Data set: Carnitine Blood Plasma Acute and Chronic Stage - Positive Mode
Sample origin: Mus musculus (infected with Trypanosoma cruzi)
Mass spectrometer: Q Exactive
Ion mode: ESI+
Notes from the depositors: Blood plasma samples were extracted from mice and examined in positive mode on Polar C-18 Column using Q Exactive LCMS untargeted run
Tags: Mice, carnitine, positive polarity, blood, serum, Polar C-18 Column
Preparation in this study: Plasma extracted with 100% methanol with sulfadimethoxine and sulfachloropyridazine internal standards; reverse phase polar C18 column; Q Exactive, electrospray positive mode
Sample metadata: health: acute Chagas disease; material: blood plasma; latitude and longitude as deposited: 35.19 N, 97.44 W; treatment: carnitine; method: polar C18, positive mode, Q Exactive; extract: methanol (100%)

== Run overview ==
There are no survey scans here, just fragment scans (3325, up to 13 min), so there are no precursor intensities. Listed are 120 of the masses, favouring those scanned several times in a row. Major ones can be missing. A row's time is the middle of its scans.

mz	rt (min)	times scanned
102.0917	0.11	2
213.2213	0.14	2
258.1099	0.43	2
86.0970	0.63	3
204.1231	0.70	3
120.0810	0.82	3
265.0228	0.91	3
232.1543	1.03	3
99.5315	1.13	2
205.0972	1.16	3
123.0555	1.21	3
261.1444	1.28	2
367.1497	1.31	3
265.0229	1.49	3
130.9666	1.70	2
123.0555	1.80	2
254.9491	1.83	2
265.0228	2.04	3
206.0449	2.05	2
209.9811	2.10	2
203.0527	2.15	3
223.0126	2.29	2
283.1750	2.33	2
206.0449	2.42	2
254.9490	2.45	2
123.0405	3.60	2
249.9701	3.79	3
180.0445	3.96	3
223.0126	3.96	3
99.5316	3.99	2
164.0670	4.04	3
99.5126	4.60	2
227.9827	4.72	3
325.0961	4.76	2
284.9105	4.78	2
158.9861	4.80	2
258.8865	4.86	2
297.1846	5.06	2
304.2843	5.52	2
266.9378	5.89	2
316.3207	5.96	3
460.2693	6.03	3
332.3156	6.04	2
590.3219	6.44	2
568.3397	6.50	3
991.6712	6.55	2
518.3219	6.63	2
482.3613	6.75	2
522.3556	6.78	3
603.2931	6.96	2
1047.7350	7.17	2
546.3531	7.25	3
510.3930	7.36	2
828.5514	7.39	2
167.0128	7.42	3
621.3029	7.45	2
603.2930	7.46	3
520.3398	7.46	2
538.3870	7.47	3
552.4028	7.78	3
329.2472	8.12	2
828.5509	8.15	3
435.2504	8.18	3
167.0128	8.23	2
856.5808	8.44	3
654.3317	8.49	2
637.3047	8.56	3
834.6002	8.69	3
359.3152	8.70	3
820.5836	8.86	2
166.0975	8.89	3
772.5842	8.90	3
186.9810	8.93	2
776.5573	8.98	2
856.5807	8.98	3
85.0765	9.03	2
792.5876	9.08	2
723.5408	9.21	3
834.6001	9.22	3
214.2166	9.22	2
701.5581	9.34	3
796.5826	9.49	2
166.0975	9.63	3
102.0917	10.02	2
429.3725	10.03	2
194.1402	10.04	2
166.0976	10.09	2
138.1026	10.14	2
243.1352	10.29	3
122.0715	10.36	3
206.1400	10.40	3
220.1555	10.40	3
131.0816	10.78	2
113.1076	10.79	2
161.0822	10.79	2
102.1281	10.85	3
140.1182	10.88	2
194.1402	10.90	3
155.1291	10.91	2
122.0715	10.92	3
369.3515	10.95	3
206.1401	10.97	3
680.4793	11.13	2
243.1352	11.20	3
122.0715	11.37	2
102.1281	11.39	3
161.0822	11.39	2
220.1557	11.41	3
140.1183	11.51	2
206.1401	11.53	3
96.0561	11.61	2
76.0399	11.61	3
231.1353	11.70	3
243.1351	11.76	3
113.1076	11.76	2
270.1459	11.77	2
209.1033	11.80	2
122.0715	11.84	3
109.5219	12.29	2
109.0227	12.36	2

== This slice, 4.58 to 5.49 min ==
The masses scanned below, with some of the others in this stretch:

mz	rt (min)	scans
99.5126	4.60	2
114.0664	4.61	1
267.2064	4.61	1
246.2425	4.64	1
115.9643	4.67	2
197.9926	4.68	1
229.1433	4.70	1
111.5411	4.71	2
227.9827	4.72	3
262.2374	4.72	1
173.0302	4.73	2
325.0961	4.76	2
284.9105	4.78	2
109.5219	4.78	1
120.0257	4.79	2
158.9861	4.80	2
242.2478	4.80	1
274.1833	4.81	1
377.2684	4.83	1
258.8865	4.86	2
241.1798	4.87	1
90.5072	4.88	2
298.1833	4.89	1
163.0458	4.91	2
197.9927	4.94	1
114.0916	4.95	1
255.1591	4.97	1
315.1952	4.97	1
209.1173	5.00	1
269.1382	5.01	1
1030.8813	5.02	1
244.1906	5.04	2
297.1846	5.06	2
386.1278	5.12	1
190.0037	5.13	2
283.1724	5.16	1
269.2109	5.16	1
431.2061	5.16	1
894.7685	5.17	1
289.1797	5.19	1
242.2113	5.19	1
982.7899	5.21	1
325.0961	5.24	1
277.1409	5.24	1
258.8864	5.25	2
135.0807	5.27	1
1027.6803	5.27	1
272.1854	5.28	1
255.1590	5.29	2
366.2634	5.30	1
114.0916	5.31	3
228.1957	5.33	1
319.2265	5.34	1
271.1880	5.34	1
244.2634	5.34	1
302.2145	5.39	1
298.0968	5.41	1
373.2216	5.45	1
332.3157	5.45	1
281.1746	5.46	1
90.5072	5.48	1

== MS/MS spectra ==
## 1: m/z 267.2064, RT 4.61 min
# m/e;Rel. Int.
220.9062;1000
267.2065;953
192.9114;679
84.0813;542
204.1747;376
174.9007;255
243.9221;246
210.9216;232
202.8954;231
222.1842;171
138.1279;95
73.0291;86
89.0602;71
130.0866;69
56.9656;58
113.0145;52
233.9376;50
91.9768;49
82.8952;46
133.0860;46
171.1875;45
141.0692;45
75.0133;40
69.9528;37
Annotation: By mass alone: 138.1279 C9H16N+, 130.0866 C6H12NO2+, 89.0602 C4H9O2+, 84.0813 C5H10N+, 73.0291 C3H5O2+. Often a marker: 84.0813 (lysine or pipecolate immonium); isomers are possible. No confident formula. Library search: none.

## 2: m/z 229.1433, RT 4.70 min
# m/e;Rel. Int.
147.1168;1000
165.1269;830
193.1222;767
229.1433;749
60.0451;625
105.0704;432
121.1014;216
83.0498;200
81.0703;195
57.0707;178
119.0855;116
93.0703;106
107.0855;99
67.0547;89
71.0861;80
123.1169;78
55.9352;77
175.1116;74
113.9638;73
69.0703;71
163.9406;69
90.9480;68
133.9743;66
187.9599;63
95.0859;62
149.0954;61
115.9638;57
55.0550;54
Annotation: A weak lead: FA 12:2;O2, C12H20O4, [M+H]+.
Fragment ions: 229.1433: C12H21O4+ precursor | 193.1222: C12H17O2+ | 175.1116: C12H15O+ | 165.1269: C11H17O+ | 147.1168: C11H15+ | 123.1169: C9H15+ | 121.1014: C9H13+ | 119.0855: C9H11+ | 107.0855: C8H11+ | 105.0704: C8H9+ | 95.0859: C7H11+ | 93.0703: C7H9+ | 83.0498: C5H7O+ | 81.0703: C6H9+ | 71.0861: C5H11+ | 69.0703: C5H9+ | 67.0547: C5H7+ | 57.0707: C4H9+ | 55.0550: C4H7+

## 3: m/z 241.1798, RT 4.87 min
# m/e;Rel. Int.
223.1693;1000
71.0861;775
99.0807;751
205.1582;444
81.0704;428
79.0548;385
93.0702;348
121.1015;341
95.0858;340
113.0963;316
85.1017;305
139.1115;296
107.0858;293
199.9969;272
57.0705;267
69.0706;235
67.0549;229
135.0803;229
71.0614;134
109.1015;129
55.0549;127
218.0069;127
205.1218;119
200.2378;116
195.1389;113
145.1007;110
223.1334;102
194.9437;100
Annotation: A weak lead: FA 14:2;O, C14H24O3, [M+H]+.
Fragment ions: 223.1693: C14H23O2+ | 195.1389: C12H19O2+ | 145.1007: C11H13+ | 139.1115: C9H15O+ | 121.1015: C9H13+ | 113.0963: C7H13O+ | 109.1015: C8H13+ | 107.0858: C8H11+ | 99.0807: C6H11O+ | 95.0858: C7H11+ | 93.0702: C7H9+ | 85.1017: C6H13+ | 81.0704: C6H9+ | 79.0548: C6H7+ | 71.0861: C5H11+ | 69.0706: C5H9+ | 67.0549: C5H7+ | 57.0705: C4H9+ | 55.0549: C4H7+

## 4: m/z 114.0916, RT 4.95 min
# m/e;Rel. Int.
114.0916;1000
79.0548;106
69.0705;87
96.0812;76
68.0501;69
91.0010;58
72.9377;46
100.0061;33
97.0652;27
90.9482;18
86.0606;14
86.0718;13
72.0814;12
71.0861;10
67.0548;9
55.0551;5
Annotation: Composition C6H12NO+; not identified further.
Fragment ions: 114.0916: C6H12NO+ precursor | 97.0652: C6H9O+ | 96.0812: C6H10N+ | 86.0606: C4H8NO+ | 79.0548: C6H7+ | 72.0814: C4H10N+ | 71.0861: C5H11+ | 69.0705: C5H9+ | 68.0501: C4H6N+ | 67.0548: C5H7+ | 55.0551: C4H7+

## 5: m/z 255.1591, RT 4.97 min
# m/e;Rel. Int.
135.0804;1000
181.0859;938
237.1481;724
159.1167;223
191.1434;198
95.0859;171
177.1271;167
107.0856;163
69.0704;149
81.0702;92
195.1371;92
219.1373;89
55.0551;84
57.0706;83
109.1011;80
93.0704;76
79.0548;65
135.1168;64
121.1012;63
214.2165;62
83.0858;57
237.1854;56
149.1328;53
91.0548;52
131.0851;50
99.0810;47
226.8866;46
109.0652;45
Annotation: Ion C14H23O4+, likely [M+H]+ of C14H22O4; structure open.
Fragment ions: 237.1481: C14H21O3+ | 191.1434: C13H19O+ | 181.0859: C10H13O3+ | 177.1271: C12H17O+ | 159.1167: C12H15+ | 149.1328: C11H17+ | 135.1168: C10H15+ | 135.0804: C9H11O+ | 131.0851: C10H11+ | 121.1012: C9H13+ | 109.1011: C8H13+ | 109.0652: C7H9O+ | 107.0856: C8H11+ | 99.0810: C6H11O+ | 95.0859: C7H11+ | 93.0704: C7H9+ | 91.0548: C7H7+ | 83.0858: C6H11+ | 81.0702: C6H9+ | 79.0548: C6H7+ | 69.0704: C5H9+ | 57.0706: C4H9+ | 55.0551: C4H7+

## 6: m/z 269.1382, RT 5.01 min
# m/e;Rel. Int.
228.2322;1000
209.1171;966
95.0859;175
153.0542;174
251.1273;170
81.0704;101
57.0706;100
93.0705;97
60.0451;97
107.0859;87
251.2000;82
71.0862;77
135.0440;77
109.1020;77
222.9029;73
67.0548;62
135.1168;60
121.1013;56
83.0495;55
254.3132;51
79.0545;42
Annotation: Ion formula probably C14H21O5+.
Candidates for C14H20O5 [M+H]+, with the chance of each: CCCCCc1oc(CCC(=O)O)c(C(=O)O)c1C 13% | Ficipyrone B, CCCCCCC1OC(=O)C2C(OC)=CC(=O)OC12 4% | not listed 83%
Fragment ions: 251.1273: C14H19O4+ | 209.1171: C12H17O3+ | 153.0542: C8H9O3+ | 135.1168: C10H15+ | 135.0440: C8H7O2+ | 121.1013: C9H13+ | 109.1020: C8H13+ | 107.0859: C8H11+ | 95.0859: C7H11+ | 93.0705: C7H9+ | 83.0495: C5H7O+ | 81.0704: C6H9+ | 79.0545: C6H7+ | 71.0862: C5H11+ | 67.0548: C5H7+ | 57.0706: C4H9+

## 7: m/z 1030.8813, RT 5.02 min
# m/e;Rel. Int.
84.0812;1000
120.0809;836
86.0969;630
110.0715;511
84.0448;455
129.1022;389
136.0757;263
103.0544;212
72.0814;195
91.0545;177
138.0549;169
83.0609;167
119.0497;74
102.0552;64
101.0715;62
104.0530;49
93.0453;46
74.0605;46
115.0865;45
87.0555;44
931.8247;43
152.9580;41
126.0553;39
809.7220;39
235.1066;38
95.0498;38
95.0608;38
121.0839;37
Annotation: By mass alone: 120.0809 C8H10N+, 110.0715 C5H8N3+, 103.0544 C8H7+, 102.0552 C4H8NO2+, 101.0715 C4H9N2O+, 91.0545 C7H7+, 86.0969 C5H12N+, 84.0812 C5H10N+, 84.0448 C4H6NO+, 83.0609 C4H7N2+, 72.0814 C4H10N+. Often a marker: 120.0809 (phenylalanine immonium), 110.0715 (histidine immonium), 91.0545 (benzyl or tropylium); isomers are possible. No confident formula. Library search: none.

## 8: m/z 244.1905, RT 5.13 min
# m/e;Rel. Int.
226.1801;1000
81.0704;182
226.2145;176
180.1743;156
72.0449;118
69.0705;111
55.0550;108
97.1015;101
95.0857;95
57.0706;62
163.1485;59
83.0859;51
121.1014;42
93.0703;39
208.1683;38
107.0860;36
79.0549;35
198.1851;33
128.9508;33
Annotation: Ion C13H26NO3+, likely [M+H]+ of C13H25NO3; structure open.
Candidates for C13H25NO3 [M+H]+, with the chance of each: CN(C)C(=O)CCCCCCCCCC(=O)O (in silico) 9% | N-Undecanoylglycine, CCCCCCCCCCC(=O)NCC(=O)O 4% | 12-formamidododecanoic acid, O=CNCCCCCCCCCCCC(=O)O 4% | 12-(methylamino)-12-oxododecanoic acid, CNC(=O)CCCCCCCCCCC(=O)O 3% | not listed 80%
Fragment ions: 226.1801: C13H24NO2+ | 180.1743: C12H22N+ | 163.1485: C12H19+ | 121.1014: C9H13+ | 97.1015: C7H13+ | 95.0857: C7H11+ | 83.0859: C6H11+ | 81.0704: C6H9+ | 72.0449: C3H6NO+ | 69.0705: C5H9+ | 57.0706: C4H9+ | 55.0550: C4H7+

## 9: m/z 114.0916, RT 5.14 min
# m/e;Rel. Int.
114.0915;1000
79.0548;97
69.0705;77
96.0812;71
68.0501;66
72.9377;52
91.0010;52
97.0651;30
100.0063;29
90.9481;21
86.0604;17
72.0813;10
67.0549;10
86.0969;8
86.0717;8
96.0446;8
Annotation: Composition C6H12NO+; not identified further.
Fragment ions: 114.0915: C6H12NO+ precursor | 97.0651: C6H9O+ | 96.0812: C6H10N+ | 86.0969: C5H12N+ | 86.0604: C4H8NO+ | 79.0548: C6H7+ | 72.0813: C4H10N+ | 69.0705: C5H9+ | 68.0501: C4H6N+ | 67.0549: C5H7+

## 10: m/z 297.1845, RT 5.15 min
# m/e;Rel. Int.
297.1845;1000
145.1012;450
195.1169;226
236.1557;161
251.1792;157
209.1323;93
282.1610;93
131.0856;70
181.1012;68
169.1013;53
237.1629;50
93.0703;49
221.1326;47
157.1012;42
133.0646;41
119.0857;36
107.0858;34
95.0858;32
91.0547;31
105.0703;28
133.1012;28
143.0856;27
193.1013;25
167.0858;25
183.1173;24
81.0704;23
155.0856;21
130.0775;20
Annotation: Composition C20H25O2+; not identified further.
Fragment ions: 297.1845: C20H25O2+ precursor | 282.1610: C19H22O2+• | 251.1792: C19H23+ | 236.1557: C18H20+• | 221.1326: C17H17+ | 209.1323: C16H17+ | 195.1169: C15H15+ | 193.1013: C15H13+ | 183.1173: C14H15+ | 181.1012: C14H13+ | 169.1013: C13H13+ | 167.0858: C13H11+ | 157.1012: C12H13+ | 155.0856: C12H11+ | 145.1012: C11H13+ | 143.0856: C11H11+ | 133.1012: C10H13+ | 133.0646: C9H9O+ | 131.0856: C10H11+ | 119.0857: C9H11+ | 107.0858: C8H11+ | 105.0703: C8H9+ | 95.0858: C7H11+ | 93.0703: C7H9+ | 91.0547: C7H7+ | 81.0704: C6H9+

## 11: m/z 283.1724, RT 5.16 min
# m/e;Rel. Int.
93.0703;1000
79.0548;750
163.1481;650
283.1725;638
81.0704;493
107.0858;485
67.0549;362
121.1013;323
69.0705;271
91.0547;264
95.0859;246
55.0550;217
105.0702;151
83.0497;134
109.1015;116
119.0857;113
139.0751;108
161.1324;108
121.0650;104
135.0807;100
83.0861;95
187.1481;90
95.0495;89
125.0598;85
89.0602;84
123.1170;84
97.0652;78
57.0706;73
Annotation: Ion formula probably C16H27O2S+. Another ion of the same compound would help confirm this.
Fragment ions: 283.1725: C16H27O2S+ precursor | 187.1481: C14H19+ | 163.1481: C12H19+ | 161.1324: C12H17+ | 139.0751: C8H11O2+ | 135.0807: C9H11O+ | 125.0598: C7H9O2+ | 123.1170: C9H15+ | 121.1013: C9H13+ | 121.0650: C8H9O+ | 119.0857: C9H11+ | 109.1015: C8H13+ | 107.0858: C8H11+ | 105.0702: C8H9+ | 97.0652: C6H9O+ | 95.0859: C7H11+ | 95.0495: C6H7O+ | 93.0703: C7H9+ | 91.0547: C7H7+ | 83.0861: C6H11+ | 83.0497: C5H7O+ | 81.0704: C6H9+ | 79.0548: C6H7+ | 69.0705: C5H9+ | 67.0549: C5H7+ | 57.0706: C4H9+ | 55.0550: C4H7+

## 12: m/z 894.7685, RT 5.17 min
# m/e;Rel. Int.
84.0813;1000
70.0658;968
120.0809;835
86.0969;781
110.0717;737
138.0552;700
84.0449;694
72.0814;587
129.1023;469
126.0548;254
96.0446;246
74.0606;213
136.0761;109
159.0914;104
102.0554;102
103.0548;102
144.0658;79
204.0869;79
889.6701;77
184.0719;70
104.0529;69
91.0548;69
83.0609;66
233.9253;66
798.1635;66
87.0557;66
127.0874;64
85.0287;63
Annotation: By mass alone: 144.0658 C6H10NO3+, 138.0552 C7H8NO2+, 136.0761 C8H10NO+, 127.0874 C6H11N2O+, 120.0809 C8H10N+, 110.0717 C5H8N3+, 103.0548 C8H7+, 102.0554 C4H8NO2+, 96.0446 C5H6NO+, 91.0548 C7H7+, 87.0557 C3H7N2O+, 86.0969 C5H12N+, 85.0287 C4H5O2+, 84.0813 C5H10N+, 84.0449 C4H6NO+, 83.0609 C4H7N2+, 74.0606 C3H8NO+, 72.0814 C4H10N+, 70.0658 C4H8N+. Often a marker: 120.0809 (phenylalanine immonium), 110.0717 (histidine immonium), 84.0813 (lysine or pipecolate immonium); isomers are possible. No confident formula. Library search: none.

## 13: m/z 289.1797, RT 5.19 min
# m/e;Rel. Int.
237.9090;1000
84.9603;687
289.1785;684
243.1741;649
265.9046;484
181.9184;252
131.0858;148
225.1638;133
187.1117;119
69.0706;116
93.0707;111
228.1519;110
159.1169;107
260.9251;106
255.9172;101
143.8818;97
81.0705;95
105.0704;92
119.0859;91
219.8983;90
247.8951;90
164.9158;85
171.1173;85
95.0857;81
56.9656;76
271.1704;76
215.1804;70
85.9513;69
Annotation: Neutral losses: CH2O2 to 243.1741, CH2O2 + H2O to 225.1638. By mass alone: 171.1173 C13H15+, 159.1169 C12H15+, 131.0858 C10H11+, 119.0859 C9H11+, 105.0704 C8H9+, 95.0857 C7H11+, 93.0707 C7H9+, 81.0705 C6H9+, 69.0706 C5H9+. No confident formula. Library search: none.

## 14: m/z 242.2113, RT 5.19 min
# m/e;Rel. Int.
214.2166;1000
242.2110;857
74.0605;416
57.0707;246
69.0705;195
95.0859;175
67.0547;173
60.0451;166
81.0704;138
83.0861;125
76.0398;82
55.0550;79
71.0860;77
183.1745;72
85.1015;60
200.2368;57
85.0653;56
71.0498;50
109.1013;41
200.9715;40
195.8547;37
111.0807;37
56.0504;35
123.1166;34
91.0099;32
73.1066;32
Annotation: Composition C14H28NO2+; not identified further.
Fragment ions: 242.2110: C14H28NO2+ precursor | 214.2166: C13H28NO+ | 183.1745: C12H23O+ | 109.1013: C8H13+ | 95.0859: C7H11+ | 85.1015: C6H13+ | 85.0653: C5H9O+ | 83.0861: C6H11+ | 81.0704: C6H9+ | 76.0398: C2H6NO2+ | 74.0605: C3H8NO+ | 71.0860: C5H11+ | 71.0498: C4H7O+ | 69.0705: C5H9+ | 67.0547: C5H7+ | 60.0451: C2H6NO+ | 57.0707: C4H9+ | 55.0550: C4H7+

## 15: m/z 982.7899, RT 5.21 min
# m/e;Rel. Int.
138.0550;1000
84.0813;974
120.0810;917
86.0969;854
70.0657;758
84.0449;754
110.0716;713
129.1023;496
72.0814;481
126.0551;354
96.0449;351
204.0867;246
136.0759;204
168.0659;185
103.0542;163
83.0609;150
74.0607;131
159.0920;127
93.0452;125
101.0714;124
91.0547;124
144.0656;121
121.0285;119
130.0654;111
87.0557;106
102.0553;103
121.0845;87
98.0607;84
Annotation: By mass alone: 168.0659 C8H10NO3+, 159.0920 C10H11N2+, 144.0656 C6H10NO3+, 136.0759 C8H10NO+, 130.0654 C9H8N+, 120.0810 C8H10N+, 110.0716 C5H8N3+, 103.0542 C8H7+, 102.0553 C4H8NO2+, 101.0714 C4H9N2O+, 98.0607 C5H8NO+, 96.0449 C5H6NO+, 93.0452 C5H5N2+, 91.0547 C7H7+, 87.0557 C3H7N2O+, 86.0969 C5H12N+, 84.0813 C5H10N+, 84.0449 C4H6NO+, 83.0609 C4H7N2+, 74.0607 C3H8NO+, 72.0814 C4H10N+, 70.0657 C4H8N+. Often a marker: 136.0759 (tyrosine immonium), 120.0810 (phenylalanine immonium), 110.0716 (histidine immonium); isomers are possible. No confident formula. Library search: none.

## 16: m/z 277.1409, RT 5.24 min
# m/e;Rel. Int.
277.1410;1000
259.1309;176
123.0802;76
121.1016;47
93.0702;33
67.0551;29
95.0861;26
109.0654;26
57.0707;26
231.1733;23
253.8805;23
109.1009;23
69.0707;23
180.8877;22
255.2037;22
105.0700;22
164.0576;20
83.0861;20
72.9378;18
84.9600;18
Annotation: Ion formula probably C14H22NaO4+.
Fragment ions: 277.1410: C14H22NaO4+ precursor | 259.1309: C14H20NaO3+ | 123.0802: C8H11O+ | 121.1016: C9H13+ | 109.1009: C8H13+ | 109.0654: C7H9O+ | 105.0700: C8H9+ | 95.0861: C7H11+ | 93.0702: C7H9+ | 83.0861: C6H11+ | 69.0707: C5H9+ | 67.0551: C5H7+ | 57.0707: C4H9+

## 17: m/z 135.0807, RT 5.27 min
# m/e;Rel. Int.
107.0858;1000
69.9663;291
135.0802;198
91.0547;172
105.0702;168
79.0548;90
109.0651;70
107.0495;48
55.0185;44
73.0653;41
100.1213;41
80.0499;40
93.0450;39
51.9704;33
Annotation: Ion C9H11O+, likely [M+H]+ of C9H10O; structure open.
Candidates for C9H10O [M+H]+, with the chance of each: 3,4-Dimethylbenzaldehyde, Cc1ccc(C=O)cc1C 15% | 2,4-Dimethylbenzaldehyde, Cc1ccc(C=O)c(C)c1 7% | 3,5-Dimethylbenzaldehyde, Cc1cc(C)cc(C=O)c1 4% | not listed 74%
Fragment ions: 135.0802: C9H11O+ precursor | 109.0651: C7H9O+ | 107.0858: C8H11+ | 107.0495: C7H7O+ | 105.0702: C8H9+ | 91.0547: C7H7+ | 79.0548: C6H7+ | 55.0185: C3H3O+

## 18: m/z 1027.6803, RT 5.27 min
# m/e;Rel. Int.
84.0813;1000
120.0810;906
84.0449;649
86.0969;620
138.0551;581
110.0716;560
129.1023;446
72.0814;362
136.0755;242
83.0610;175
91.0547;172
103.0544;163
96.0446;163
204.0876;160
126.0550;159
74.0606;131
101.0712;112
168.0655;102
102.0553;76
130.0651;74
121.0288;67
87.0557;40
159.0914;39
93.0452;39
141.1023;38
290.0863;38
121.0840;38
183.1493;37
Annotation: By mass alone: 130.0651 C9H8N+, 120.0810 C8H10N+, 110.0716 C5H8N3+, 103.0544 C8H7+, 102.0553 C4H8NO2+, 101.0712 C4H9N2O+, 96.0446 C5H6NO+, 91.0547 C7H7+, 86.0969 C5H12N+, 84.0813 C5H10N+, 84.0449 C4H6NO+, 83.0610 C4H7N2+, 74.0606 C3H8NO+, 72.0814 C4H10N+. Often a marker: 120.0810 (phenylalanine immonium), 110.0716 (histidine immonium), 91.0547 (benzyl or tropylium); isomers are possible. No confident formula. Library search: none.

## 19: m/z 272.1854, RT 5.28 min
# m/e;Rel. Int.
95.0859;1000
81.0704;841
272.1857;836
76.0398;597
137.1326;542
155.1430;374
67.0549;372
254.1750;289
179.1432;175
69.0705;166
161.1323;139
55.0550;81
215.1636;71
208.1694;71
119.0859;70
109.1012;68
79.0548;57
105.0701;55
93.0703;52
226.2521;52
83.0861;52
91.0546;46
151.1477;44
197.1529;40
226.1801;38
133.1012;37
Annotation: A weak lead: FA 12:1;O amide of glycine, C14H25NO4, [M+H]+.
Fragment ions: 272.1857: C14H26NO4+ precursor | 254.1750: C14H24NO3+ | 208.1694: C13H22NO+ | 179.1432: C12H19O+ | 161.1323: C12H17+ | 155.1430: C10H19O+ | 151.1477: C11H19+ | 137.1326: C10H17+ | 119.0859: C9H11+ | 109.1012: C8H13+ | 105.0701: C8H9+ | 95.0859: C7H11+ | 93.0703: C7H9+ | 91.0546: C7H7+ | 83.0861: C6H11+ | 81.0704: C6H9+ | 79.0548: C6H7+ | 76.0398: C2H6NO2+ | 69.0705: C5H9+ | 67.0549: C5H7+ | 55.0550: C4H7+

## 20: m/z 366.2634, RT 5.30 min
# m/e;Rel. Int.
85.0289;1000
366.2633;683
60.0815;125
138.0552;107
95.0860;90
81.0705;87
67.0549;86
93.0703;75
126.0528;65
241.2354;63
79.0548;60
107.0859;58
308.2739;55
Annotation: A weak lead: CAR 14:3, C21H35NO4, [M+H]+.
Fragment ions: 366.2633: C21H36NO4+ precursor | 138.0552: C7H8NO2+ | 107.0859: C8H11+ | 95.0860: C7H11+ | 93.0703: C7H9+ | 85.0289: C4H5O2+ | 81.0705: C6H9+ | 79.0548: C6H7+ | 67.0549: C5H7+ | 60.0815: C3H10N+

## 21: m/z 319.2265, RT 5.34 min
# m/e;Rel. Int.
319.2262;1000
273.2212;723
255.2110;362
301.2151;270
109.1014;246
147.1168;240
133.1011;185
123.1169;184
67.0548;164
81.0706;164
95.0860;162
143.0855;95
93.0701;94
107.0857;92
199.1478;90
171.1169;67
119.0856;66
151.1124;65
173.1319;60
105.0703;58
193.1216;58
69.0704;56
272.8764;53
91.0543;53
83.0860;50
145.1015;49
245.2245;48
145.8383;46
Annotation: Ion C20H31O3+, likely [M+H]+ of C20H30O3; structure open.
Candidates, with the chance of each: Isosteviol, CC12CCC3C(CCC4C(C)(C(=O)O)CCCC34C)(CC1=O)C2 as [M+H]+ 12% | Steviol, C=C1CC23CCC4C(C)(C(=O)O)CCCC4(C)C2CCC1(O)C3 as [M+H]+ 9% | C=C1CCC2C(C)(C(=O)O)CCCC2(C)C1CCC(=CCO)CO as [M+H-H2O]+ 7% | CC(C)C1=CC2(O)CCC3C(C)(C)CCCC34C(=O)OC24CC1 as [M+H]+ 5% | not listed 67%
Fragment ions: 319.2262: C20H31O3+ precursor | 273.2212: C19H29O+ | 255.2110: C19H27+ | 199.1478: C15H19+ | 171.1169: C13H15+ | 151.1124: C10H15O+ | 147.1168: C11H15+ | 145.1015: C11H13+ | 143.0855: C11H11+ | 133.1011: C10H13+ | 123.1169: C9H15+ | 119.0856: C9H11+ | 109.1014: C8H13+ | 107.0857: C8H11+ | 105.0703: C8H9+ | 95.0860: C7H11+ | 93.0701: C7H9+ | 91.0543: C7H7+ | 83.0860: C6H11+ | 81.0706: C6H9+ | 69.0704: C5H9+ | 67.0548: C5H7+

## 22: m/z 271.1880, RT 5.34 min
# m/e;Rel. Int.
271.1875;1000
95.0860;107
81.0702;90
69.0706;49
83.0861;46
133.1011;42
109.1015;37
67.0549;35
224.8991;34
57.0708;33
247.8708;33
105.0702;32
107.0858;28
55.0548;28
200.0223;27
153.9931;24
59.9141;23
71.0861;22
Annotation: Ion C13H28NaO4+, likely [M+Na]+ of C13H28O4; structure open. Another ion of the same compound would help confirm this.
Fragment ions: 271.1875: C13H28NaO4+ precursor | 133.1011: C10H13+ | 109.1015: C8H13+ | 107.0858: C8H11+ | 105.0702: C8H9+ | 95.0860: C7H11+ | 83.0861: C6H11+ | 81.0702: C6H9+ | 71.0861: C5H11+ | 69.0706: C5H9+ | 67.0549: C5H7+ | 57.0708: C4H9+ | 55.0548: C4H7+

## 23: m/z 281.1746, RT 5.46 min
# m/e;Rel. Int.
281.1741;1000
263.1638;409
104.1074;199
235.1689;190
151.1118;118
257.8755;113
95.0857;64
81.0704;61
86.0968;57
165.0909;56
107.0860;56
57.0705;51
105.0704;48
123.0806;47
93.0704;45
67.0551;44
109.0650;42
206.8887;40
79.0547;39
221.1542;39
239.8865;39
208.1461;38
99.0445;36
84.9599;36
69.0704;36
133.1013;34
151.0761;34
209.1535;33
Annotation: Neutral losses: H2O to 263.1638, CH2O2 to 235.1689. By mass alone: 151.0761 C9H11O2+, 133.1013 C10H13+, 109.0650 C7H9O+, 107.0860 C8H11+, 105.0704 C8H9+, 104.1074 C5H14NO+, 99.0445 C5H7O2+, 95.0857 C7H11+, 93.0704 C7H9+, 86.0968 C5H12N+, 81.0704 C6H9+, 79.0547 C6H7+, 69.0704 C5H9+, 67.0551 C5H7+, 57.0705 C4H9+. Often a marker: 104.1074 (choline); isomers are possible. No confident formula. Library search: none.

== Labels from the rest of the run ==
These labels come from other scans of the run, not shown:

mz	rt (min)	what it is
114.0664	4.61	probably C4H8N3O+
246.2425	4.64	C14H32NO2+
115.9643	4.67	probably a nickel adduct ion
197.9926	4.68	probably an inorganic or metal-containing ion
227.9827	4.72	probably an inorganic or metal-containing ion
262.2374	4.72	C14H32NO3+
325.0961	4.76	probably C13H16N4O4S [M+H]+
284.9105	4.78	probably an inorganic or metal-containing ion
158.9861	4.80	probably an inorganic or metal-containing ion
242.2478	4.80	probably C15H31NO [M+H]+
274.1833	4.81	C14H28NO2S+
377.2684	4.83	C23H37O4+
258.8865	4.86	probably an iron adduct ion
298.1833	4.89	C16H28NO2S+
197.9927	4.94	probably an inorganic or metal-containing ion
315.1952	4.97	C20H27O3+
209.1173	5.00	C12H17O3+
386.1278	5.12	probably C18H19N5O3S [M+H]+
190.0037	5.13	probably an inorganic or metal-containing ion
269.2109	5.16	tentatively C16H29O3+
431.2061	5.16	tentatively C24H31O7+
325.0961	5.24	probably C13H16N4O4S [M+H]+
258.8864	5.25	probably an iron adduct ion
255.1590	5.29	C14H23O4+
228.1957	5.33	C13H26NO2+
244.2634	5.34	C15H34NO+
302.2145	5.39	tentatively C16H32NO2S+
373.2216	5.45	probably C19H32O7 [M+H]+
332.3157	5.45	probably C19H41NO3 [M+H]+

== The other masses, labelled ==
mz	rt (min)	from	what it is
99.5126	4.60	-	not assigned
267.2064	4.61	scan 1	not assigned
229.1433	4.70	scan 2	tentatively FA 12:2;O2, C12H20O4 [M+H]+
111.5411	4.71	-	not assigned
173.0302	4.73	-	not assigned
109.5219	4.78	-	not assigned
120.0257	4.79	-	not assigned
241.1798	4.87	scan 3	tentatively FA 14:2;O, C14H24O3 [M+H]+
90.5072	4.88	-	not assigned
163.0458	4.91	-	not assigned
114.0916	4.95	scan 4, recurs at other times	C6H12NO+ (perhaps background, or a peak's tail)
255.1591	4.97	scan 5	probably C14H22O4 [M+H]+
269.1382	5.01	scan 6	tentatively C14H21O5+
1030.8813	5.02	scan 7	not assigned
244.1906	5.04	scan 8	probably C13H25NO3 [M+H]+
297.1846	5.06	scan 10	C20H25O2+
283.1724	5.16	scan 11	tentatively C16H27O2S+
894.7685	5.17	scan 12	not assigned
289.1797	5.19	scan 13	not assigned
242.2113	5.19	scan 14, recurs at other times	C14H28NO2+ (perhaps background, or a peak's tail)
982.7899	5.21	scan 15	not assigned
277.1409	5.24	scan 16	tentatively C14H22NaO4+
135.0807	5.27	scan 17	probably C9H10O [M+H]+
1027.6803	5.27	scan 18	not assigned
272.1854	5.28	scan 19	tentatively FA 12:1;O amide of glycine, C14H25NO4 [M+H]+
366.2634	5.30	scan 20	tentatively CAR 14:3, C21H35NO4 [M+H]+
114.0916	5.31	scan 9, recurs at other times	C6H12NO+ (perhaps background, or a peak's tail)
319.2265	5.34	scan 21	probably C20H30O3 [M+H]+
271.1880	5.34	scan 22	probably C13H28O4 [M+Na]+
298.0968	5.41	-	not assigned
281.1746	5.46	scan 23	not assigned
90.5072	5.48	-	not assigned